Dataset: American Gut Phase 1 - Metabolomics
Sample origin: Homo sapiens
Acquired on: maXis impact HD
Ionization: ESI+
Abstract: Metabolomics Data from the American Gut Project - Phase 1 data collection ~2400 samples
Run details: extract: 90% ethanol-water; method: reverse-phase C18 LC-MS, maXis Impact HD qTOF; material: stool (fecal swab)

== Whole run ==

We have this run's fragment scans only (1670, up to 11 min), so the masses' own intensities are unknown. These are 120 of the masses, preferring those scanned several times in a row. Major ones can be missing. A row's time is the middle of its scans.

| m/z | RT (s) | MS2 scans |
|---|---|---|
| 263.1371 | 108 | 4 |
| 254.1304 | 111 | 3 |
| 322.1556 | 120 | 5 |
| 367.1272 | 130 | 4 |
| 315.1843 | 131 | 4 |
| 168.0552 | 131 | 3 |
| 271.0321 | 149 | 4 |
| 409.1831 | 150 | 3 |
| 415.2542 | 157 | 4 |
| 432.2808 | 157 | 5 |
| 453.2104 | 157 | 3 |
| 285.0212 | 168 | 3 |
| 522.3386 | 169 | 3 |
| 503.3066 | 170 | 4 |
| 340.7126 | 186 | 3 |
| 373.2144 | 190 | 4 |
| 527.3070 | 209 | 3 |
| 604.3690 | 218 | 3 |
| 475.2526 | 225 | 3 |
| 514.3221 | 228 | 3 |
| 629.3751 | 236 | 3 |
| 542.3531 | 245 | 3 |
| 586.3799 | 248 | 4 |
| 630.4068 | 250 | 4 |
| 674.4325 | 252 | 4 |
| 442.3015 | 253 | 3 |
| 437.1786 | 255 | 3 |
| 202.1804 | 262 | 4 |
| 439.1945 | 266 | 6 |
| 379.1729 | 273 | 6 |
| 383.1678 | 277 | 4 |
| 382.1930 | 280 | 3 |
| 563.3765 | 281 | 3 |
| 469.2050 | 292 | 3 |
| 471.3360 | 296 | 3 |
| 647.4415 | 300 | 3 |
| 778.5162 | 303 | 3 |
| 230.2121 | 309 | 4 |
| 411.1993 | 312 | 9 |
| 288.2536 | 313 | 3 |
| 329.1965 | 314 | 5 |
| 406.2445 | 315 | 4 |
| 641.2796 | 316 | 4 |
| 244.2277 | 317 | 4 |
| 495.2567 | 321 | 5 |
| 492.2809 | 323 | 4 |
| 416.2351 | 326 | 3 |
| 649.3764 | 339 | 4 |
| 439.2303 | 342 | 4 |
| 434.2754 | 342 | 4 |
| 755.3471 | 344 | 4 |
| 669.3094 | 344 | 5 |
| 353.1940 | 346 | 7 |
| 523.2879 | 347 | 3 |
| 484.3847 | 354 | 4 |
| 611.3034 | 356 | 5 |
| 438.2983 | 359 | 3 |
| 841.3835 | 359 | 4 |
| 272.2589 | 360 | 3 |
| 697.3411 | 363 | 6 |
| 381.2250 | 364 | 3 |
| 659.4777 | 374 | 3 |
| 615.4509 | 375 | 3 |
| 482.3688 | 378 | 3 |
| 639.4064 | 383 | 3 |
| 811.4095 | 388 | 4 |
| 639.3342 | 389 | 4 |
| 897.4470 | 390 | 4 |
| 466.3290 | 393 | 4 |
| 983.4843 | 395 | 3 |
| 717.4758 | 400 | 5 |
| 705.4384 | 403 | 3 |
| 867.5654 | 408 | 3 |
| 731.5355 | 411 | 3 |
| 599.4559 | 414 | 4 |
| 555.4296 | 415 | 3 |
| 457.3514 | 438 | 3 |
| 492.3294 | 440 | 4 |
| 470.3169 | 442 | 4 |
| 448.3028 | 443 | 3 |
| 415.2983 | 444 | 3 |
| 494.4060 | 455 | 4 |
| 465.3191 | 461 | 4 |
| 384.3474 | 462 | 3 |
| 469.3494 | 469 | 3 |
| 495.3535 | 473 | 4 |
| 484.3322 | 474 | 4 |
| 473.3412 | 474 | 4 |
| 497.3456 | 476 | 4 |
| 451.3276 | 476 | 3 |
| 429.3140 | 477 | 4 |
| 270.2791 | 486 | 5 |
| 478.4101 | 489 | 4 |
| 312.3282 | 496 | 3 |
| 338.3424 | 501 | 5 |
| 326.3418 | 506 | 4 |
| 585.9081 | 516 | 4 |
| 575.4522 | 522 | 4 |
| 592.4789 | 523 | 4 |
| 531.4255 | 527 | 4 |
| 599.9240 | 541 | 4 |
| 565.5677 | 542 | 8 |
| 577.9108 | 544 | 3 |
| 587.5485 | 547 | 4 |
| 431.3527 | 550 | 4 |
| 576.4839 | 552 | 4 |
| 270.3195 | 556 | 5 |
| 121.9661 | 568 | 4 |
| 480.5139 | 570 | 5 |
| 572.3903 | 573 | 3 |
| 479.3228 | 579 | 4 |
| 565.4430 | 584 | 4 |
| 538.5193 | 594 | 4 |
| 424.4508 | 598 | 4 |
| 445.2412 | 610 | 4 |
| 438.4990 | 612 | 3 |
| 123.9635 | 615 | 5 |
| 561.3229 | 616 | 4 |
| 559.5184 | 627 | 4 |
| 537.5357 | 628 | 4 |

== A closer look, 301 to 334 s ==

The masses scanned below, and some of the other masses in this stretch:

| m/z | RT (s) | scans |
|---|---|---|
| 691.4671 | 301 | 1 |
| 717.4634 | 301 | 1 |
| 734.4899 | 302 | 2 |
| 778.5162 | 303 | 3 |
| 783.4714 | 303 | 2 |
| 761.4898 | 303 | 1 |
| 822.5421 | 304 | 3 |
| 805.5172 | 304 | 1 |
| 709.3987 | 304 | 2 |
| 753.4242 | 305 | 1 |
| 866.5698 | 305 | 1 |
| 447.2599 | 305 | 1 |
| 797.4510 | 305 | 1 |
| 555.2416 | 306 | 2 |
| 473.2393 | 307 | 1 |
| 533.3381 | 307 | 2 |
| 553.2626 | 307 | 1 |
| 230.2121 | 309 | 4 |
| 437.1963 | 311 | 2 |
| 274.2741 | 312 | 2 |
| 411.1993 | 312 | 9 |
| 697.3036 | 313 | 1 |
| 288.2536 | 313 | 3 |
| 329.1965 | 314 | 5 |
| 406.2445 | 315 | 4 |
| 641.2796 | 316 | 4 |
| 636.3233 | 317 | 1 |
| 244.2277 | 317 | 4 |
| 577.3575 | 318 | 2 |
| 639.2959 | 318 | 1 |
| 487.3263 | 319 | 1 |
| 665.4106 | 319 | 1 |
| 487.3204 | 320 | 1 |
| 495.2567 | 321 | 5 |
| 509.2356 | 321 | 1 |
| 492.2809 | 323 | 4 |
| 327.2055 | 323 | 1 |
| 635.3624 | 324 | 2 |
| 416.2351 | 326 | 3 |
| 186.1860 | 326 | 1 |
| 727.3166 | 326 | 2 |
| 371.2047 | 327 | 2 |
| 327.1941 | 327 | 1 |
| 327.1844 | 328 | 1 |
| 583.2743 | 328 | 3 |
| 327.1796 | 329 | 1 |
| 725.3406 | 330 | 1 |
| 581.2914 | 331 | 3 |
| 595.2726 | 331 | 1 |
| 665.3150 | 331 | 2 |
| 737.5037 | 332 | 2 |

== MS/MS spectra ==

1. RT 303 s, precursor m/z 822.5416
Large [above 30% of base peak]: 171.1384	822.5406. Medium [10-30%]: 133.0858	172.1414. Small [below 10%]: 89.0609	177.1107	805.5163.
[M+NH4]+ of C38H76O17, probably CCCCCCCC(=O)OCCOCCOCCOCCOCCOCCOCCOCCOCCOCCOCCOCCOCCOCCOCCO.
Possible structures for C38H76O17 [M+NH4]+ (probability):
- 0.73 CCCCCCCC(=O)OCCOCCOCCOCCOCCOCCOCCOCCOCCOCCOCCOCCOCCOCCOCCO
- 0.04 CCCCC(CC)C(=O)OCCOCCOCCOCCOCCOCCOCCOCCOCCOCCOCCOCCOCCOCCOCCO
- 0.23 not listed
Peak assignments:
- 822.5406 C38H80NO17+ precursor
- 805.5163 C38H77O17+ (NH3 lost)
- 171.1384 C10H19O2+ (piece *CCOC(=O)CCCCCCC)

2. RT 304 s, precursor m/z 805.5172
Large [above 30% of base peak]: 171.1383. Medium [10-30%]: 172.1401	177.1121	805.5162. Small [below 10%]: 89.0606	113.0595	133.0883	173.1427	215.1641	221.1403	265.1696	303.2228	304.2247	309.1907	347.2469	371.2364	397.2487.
Appears at about the same time as scan 1, and together they fit one molecule, C38H76O17, as [M+NH4]+ there and [M+H]+ here. The ion is then C38H77O17+.
Possible structures for C38H76O17 [M+H]+ (probability):
- 0.09 CCCCC(CC)C(=O)OCCOCCOCCOCCOCCOCCOCCOCCOCCOCCOCCOCCOCCOCCOCCO
- 0.06 CCCCCCCC(=O)OCCOCCOCCOCCOCCOCCOCCOCCOCCOCCOCCOCCOCCOCCOCCO
- 0.85 not listed
Peak assignments:
- 805.5162 C38H77O17+ precursor
- 171.1383 C10H19O2+

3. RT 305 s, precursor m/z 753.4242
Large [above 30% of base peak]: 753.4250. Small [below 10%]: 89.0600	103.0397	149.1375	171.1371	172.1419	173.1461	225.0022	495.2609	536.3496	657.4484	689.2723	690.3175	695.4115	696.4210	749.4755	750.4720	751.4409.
The ion is C34H66NaO16+. This ion alone may not settle the call.

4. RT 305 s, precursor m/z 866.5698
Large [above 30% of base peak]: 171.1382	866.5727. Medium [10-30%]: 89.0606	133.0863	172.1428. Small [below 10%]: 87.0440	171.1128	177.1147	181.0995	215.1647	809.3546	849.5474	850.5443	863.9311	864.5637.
C40H84NO18+; most likely C20H40O9 as [2M+NH4]+. No structure assigned. This ion alone may not settle the call.
Peak assignments:
- 866.5727 C40H84NO18+ precursor
- 171.1382 C10H19O2+
- 87.0440 C4H7O2+

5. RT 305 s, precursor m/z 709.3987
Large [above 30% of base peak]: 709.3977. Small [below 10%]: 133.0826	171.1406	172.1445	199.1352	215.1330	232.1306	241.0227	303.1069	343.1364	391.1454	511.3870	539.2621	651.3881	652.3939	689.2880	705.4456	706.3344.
Tentative composition C32H62NaO15+. This ion alone may not settle the call.

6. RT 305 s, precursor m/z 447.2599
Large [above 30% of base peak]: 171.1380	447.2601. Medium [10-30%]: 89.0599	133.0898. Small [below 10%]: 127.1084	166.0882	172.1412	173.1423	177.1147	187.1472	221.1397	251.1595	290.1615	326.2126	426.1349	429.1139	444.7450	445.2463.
Elutes with scan 4, and the two masses fit one molecule, C20H40O9, as [2M+NH4]+ there and [M+Na]+ here. Going by this scan only: Fragments with one fitting formula: 171.1380 C10H19O2+, 89.0599 C4H9O2+. No confident formula. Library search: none.

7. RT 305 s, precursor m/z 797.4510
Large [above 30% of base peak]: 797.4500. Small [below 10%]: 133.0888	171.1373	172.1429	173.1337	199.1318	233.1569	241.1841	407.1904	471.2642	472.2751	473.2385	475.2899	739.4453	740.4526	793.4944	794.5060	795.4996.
Tentative composition C36H70NaO17+. This ion alone may not settle the call.

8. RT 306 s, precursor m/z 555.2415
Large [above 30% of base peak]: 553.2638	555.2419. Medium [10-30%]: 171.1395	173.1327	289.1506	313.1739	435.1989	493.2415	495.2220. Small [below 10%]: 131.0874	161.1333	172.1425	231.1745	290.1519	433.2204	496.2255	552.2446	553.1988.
Tentative composition C25H40NaO12+. A better scan would help confirm this.

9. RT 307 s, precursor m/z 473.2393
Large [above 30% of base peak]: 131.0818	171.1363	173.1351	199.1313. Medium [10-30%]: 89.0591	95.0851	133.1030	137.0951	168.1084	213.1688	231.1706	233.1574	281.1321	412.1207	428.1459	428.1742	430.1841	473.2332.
Tentative composition C23H37O10+. A better scan would help confirm this. Some main peaks are unassigned, so the spectrum may be mixed.

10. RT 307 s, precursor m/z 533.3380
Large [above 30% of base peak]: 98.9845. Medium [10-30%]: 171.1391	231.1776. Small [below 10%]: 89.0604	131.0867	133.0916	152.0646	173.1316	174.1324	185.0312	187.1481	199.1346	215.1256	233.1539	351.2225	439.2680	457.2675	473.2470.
Tentative composition C24H55O8P2+. A better scan would help confirm this.
Peak assignments:
- 233.1539 C15H21O2+
- 187.1481 C14H19+
- 173.1316 C13H17+
- 98.9845 H4O4P+
- 89.0604 C4H9O2+

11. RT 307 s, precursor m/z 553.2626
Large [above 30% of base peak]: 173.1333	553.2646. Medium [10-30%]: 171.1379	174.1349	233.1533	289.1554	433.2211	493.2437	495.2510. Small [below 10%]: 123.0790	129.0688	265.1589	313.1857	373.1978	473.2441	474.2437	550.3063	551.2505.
Tentative composition C26H42NaO11+. A better scan would help confirm this.
Peak assignments:
- 553.2646 C26H42NaO11+ precursor
- 493.2437 C26H37O9+
- 373.1978 C20H30NaO5+
- 313.1857 C13H29O8+
- 265.1589 C19H21O+
- 233.1533 C15H21O2+
- 171.1379 C10H19O2+
- 129.0688 C10H9+

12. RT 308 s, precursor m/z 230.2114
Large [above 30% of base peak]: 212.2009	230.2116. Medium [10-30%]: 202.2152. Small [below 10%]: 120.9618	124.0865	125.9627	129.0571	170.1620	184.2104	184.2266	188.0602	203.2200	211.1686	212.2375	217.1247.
C13H28NO2+; most likely C13H27NO2 as [M+H]+. No structure assigned.
Peak assignments:
- 230.2116 C13H28NO2+ precursor
- 212.2009 C13H26NO+ (H2O lost)
- 202.2152 C12H28NO+ (CO lost)

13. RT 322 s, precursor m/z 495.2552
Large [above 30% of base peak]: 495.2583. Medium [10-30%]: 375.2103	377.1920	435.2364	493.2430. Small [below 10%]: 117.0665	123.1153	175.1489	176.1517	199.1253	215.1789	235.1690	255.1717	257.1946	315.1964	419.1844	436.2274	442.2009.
Tentative composition C24H40NaO9+. A better scan would help confirm this.

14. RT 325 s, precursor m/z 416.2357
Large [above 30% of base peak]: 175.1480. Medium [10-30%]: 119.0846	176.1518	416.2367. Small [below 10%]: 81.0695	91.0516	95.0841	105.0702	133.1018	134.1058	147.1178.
Tentatively Cc1cc(C(C)(C)C)cc(C)c1CN1CCN(c2ccc(S(N)(=O)=O)cc2)CC1 (C23H33N3O2S, [M+H]+).
Possible structures for C23H33N3O2S [M+H]+ (probability):
- 0.52 Cc1cc(C(C)(C)C)cc(C)c1CN1CCN(c2ccc(S(N)(=O)=O)cc2)CC1
- 0.48 not listed
Peak assignments:
- 416.2367 C23H34N3O2S+ precursor
- 175.1480 C13H19+
- 119.0846 C9H11+
- 105.0702 C8H9+
- 81.0695 C6H9+

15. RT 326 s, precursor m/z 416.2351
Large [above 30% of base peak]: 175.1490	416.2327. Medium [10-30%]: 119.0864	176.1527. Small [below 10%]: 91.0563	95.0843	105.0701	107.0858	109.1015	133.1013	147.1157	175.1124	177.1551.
Tentative composition C23H34N3O2S+. A better scan would help confirm this.

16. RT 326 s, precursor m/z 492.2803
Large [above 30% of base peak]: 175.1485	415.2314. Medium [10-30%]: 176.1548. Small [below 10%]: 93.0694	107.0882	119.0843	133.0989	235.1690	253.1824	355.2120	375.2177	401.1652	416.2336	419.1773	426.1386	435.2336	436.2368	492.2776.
C23H42NO10+; most likely C23H38O10 as [M+NH4]+. No structure assigned.
Possible structures for C23H38O10 [M+NH4]+ (probability):
- 0.09 (4,6,7,9-tetraacetyloxy-5-propyldecan-2-yl) acetate, CCCC(C(CC(C)OC(C)=O)OC(C)=O)C(OC(C)=O)C(CC(C)OC(C)=O)OC(C)=O
- 0.05 CCCC(CC(CC(CC(CC(C)OC(C)=O)OC(C)=O)OC(C)=O)OC(C)=O)OC(C)=O (in silico)
- 0.86 not listed
Peak assignments:
- 492.2776 C23H42NO10+ precursor
- 415.2314 C21H35O8+ (C2H7NO2 lost)
- 375.2177 C22H31O5+
- 355.2120 C19H31O6+
- 235.1690 C15H23O2+
- 176.1548 C13H20+•
- 175.1485 C13H19+
- 93.0694 C7H9+

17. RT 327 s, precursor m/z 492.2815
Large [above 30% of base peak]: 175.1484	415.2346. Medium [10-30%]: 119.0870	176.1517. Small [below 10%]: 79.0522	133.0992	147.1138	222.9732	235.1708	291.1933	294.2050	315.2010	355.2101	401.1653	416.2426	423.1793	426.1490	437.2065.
C23H42NO10+; most likely C23H38O10 as [M+NH4]+. No structure assigned. A better scan would help confirm this.
Peak assignments:
- 355.2101 C19H31O6+
- 294.2050 C17H28NO3+
- 175.1484 C13H19+

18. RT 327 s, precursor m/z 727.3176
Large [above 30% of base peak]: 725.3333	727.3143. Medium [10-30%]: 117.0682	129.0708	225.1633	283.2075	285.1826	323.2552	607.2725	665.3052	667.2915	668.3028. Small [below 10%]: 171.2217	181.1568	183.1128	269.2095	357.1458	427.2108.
Tentative composition C33H52NaO16+. A better scan would help confirm this.
Peak assignments:
- 727.3143 C33H52NaO16+ precursor
- 667.2915 C31H48NaO14+ (C2H4O2 lost)
- 427.2108 C23H32NaO6+
- 323.2552 C18H36NaO3+
- 225.1633 C17H21+
- 181.1568 C10H22NaO+

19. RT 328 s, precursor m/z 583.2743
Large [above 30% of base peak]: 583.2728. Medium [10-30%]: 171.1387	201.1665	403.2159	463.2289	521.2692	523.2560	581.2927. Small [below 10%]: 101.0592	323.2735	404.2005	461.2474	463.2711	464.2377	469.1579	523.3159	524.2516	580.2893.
Tentative composition C27H44NaO12+. A better scan would help confirm this.
Peak assignments:
- 583.2728 C27H44NaO12+ precursor
- 523.2560 C27H39O10+
- 521.2692 C26H42NaO9+ (CH2O3 lost)
- 461.2474 C24H38NaO7+
- 403.2159 C16H35O11+
- 323.2735 C24H35+
- 171.1387 C10H19O2+
- 101.0592 C5H9O2+

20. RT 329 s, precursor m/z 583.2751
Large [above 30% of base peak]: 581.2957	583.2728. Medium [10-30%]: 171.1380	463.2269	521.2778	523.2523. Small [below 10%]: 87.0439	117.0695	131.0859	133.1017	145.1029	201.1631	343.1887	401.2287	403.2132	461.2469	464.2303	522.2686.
Tentative composition C27H44NaO12+. A better scan would help confirm this.
Peak assignments:
- 583.2728 C27H44NaO12+ precursor
- 463.2269 C23H36NaO8+
- 401.2287 C22H34NaO5+
- 343.1887 C19H28NaO4+
- 201.1631 C15H21+
- 171.1380 C10H19O2+
- 131.0859 C10H11+
- 117.0695 C9H9+
- 87.0439 C4H7O2+

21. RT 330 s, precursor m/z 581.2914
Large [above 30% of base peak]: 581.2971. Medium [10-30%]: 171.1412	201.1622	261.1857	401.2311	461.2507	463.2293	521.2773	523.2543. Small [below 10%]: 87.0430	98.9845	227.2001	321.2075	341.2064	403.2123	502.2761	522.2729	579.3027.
Fragments with one fitting formula: 87.0430 C4H7O2+. No confident formula. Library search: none.

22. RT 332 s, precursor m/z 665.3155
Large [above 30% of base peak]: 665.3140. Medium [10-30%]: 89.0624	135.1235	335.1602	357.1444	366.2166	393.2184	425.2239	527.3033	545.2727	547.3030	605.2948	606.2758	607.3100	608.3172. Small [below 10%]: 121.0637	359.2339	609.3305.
Tentative composition C32H50NaO13+. A better scan would help confirm this.

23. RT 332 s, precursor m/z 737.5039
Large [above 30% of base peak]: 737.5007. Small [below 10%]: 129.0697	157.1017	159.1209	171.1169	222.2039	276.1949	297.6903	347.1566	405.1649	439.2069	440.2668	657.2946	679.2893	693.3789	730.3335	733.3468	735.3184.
The ion is C36H74NaO13+. This ion alone may not settle the call.

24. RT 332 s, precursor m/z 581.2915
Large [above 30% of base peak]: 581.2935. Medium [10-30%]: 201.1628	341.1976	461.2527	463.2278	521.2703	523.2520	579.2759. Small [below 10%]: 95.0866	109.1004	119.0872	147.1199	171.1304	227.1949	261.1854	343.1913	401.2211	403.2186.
Tentative composition C28H46NaO11+. A better scan would help confirm this.

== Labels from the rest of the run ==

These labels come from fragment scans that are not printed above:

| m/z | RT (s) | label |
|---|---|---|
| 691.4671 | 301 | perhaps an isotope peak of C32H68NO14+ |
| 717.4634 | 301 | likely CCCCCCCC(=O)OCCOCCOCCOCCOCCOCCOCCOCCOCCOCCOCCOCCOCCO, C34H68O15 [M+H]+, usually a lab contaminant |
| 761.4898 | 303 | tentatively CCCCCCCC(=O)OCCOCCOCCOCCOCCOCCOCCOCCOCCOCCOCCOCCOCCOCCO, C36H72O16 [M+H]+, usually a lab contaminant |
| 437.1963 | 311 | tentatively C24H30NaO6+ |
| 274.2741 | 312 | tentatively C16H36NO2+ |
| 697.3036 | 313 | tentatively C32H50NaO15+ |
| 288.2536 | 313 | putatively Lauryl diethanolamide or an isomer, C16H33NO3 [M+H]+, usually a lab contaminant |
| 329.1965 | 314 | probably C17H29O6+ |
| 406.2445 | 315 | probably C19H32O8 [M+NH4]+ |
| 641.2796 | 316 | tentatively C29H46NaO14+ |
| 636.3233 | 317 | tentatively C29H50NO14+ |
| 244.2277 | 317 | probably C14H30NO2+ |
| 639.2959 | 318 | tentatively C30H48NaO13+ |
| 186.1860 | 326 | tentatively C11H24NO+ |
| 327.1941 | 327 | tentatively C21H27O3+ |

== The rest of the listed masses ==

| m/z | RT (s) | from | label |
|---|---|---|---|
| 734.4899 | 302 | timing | probably [M+NH4]+ of the molecule that gives 717.4634 (C34H68O15), usually a lab contaminant |
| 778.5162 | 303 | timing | probably [M+NH4]+ of the molecule that gives 761.4898 (C36H72O16), usually a lab contaminant |
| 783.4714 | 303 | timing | probably [M+Na]+ of the molecule that gives 761.4898 (C36H72O16), usually a lab contaminant |
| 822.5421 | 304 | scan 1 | likely CCCCCCCC(=O)OCCOCCOCCOCCOCCOCCOCCOCCOCCOCCOCCOCCOCCOCCOCCO, C38H76O17 [M+NH4]+, usually a lab contaminant |
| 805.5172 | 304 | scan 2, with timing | probably [M+H]+ of the molecule that gives 822.5421 (C38H76O17), usually a lab contaminant |
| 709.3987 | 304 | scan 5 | tentatively C32H62NaO15+ |
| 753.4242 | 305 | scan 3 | probably C34H66NaO16+ |
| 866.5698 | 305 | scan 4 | probably C20H40O9 [2M+NH4]+, in a PEG-type series, so probably a contaminant |
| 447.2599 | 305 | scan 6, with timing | probably [M+Na]+ of the molecule that gives 866.5698 (C20H40O9), in a PEG-type series, so probably a contaminant |
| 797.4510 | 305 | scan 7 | tentatively C36H70NaO17+ |
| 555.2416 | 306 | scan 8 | tentatively C25H40NaO12+ |
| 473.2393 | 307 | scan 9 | tentatively C23H37O10+ (the spectrum may be mixed) |
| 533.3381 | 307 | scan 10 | tentatively C24H55O8P2+ |
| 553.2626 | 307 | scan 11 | tentatively C26H42NaO11+ |
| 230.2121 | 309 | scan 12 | probably C13H27NO2 [M+H]+ |
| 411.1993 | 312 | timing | probably [M+Na]+ of the molecule that gives 406.2445 (C19H32O8) |
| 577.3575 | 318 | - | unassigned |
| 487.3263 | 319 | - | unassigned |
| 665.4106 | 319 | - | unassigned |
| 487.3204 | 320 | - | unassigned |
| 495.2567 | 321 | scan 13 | tentatively C24H40NaO9+ |
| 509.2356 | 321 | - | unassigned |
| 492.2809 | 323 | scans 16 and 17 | probably C23H38O10 [M+NH4]+ |
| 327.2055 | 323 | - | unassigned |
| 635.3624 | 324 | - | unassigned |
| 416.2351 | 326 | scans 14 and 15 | tentatively Cc1cc(C(C)(C)C)cc(C)c1CN1CCN(c2ccc(S(N)(=O)=O)cc2)CC1, C23H33N3O2S [M+H]+ |
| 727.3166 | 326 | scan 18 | tentatively C33H52NaO16+ |
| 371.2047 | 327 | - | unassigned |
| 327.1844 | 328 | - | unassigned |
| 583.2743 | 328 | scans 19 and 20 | tentatively C27H44NaO12+ |
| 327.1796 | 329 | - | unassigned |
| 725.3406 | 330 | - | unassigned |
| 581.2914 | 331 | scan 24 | tentatively C28H46NaO11+ |
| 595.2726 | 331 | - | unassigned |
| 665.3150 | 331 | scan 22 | tentatively C32H50NaO13+ |
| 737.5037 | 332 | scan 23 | probably C36H74NaO13+ |

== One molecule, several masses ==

- At 301 s, 2 masses probably come from one molecule, likely CCCCCCCC(=O)OCCOCCOCCOCCOCCOCCOCCOCCOCCOCCOCCOCCOCCO (C34H68O15), usually a lab contaminant: 717.4634 [M+H]+ and 734.4899 [M+NH4]+.
- At 303 s, 3 masses probably come from one molecule, tentatively CCCCCCCC(=O)OCCOCCOCCOCCOCCOCCOCCOCCOCCOCCOCCOCCOCCOCCO (C36H72O16), usually a lab contaminant: 761.4898 [M+H]+, 783.4714 [M+Na]+ and 778.5162 [M+NH4]+.
- At 304 s, 2 masses probably come from one molecule, likely CCCCCCCC(=O)OCCOCCOCCOCCOCCOCCOCCOCCOCCOCCOCCOCCOCCOCCOCCO (C38H76O17), usually a lab contaminant: 822.5421 [M+NH4]+ and 805.5172 [M+H]+.
- At 305 s, 2 masses probably come from one molecule, C20H40O9, in a PEG-type series, so probably a contaminant: 866.5698 [2M+NH4]+ and 447.2599 [M+Na]+.
- At 315 s, 2 masses probably come from one molecule, C19H32O8: 406.2445 [M+NH4]+ and 411.1993 [M+Na]+.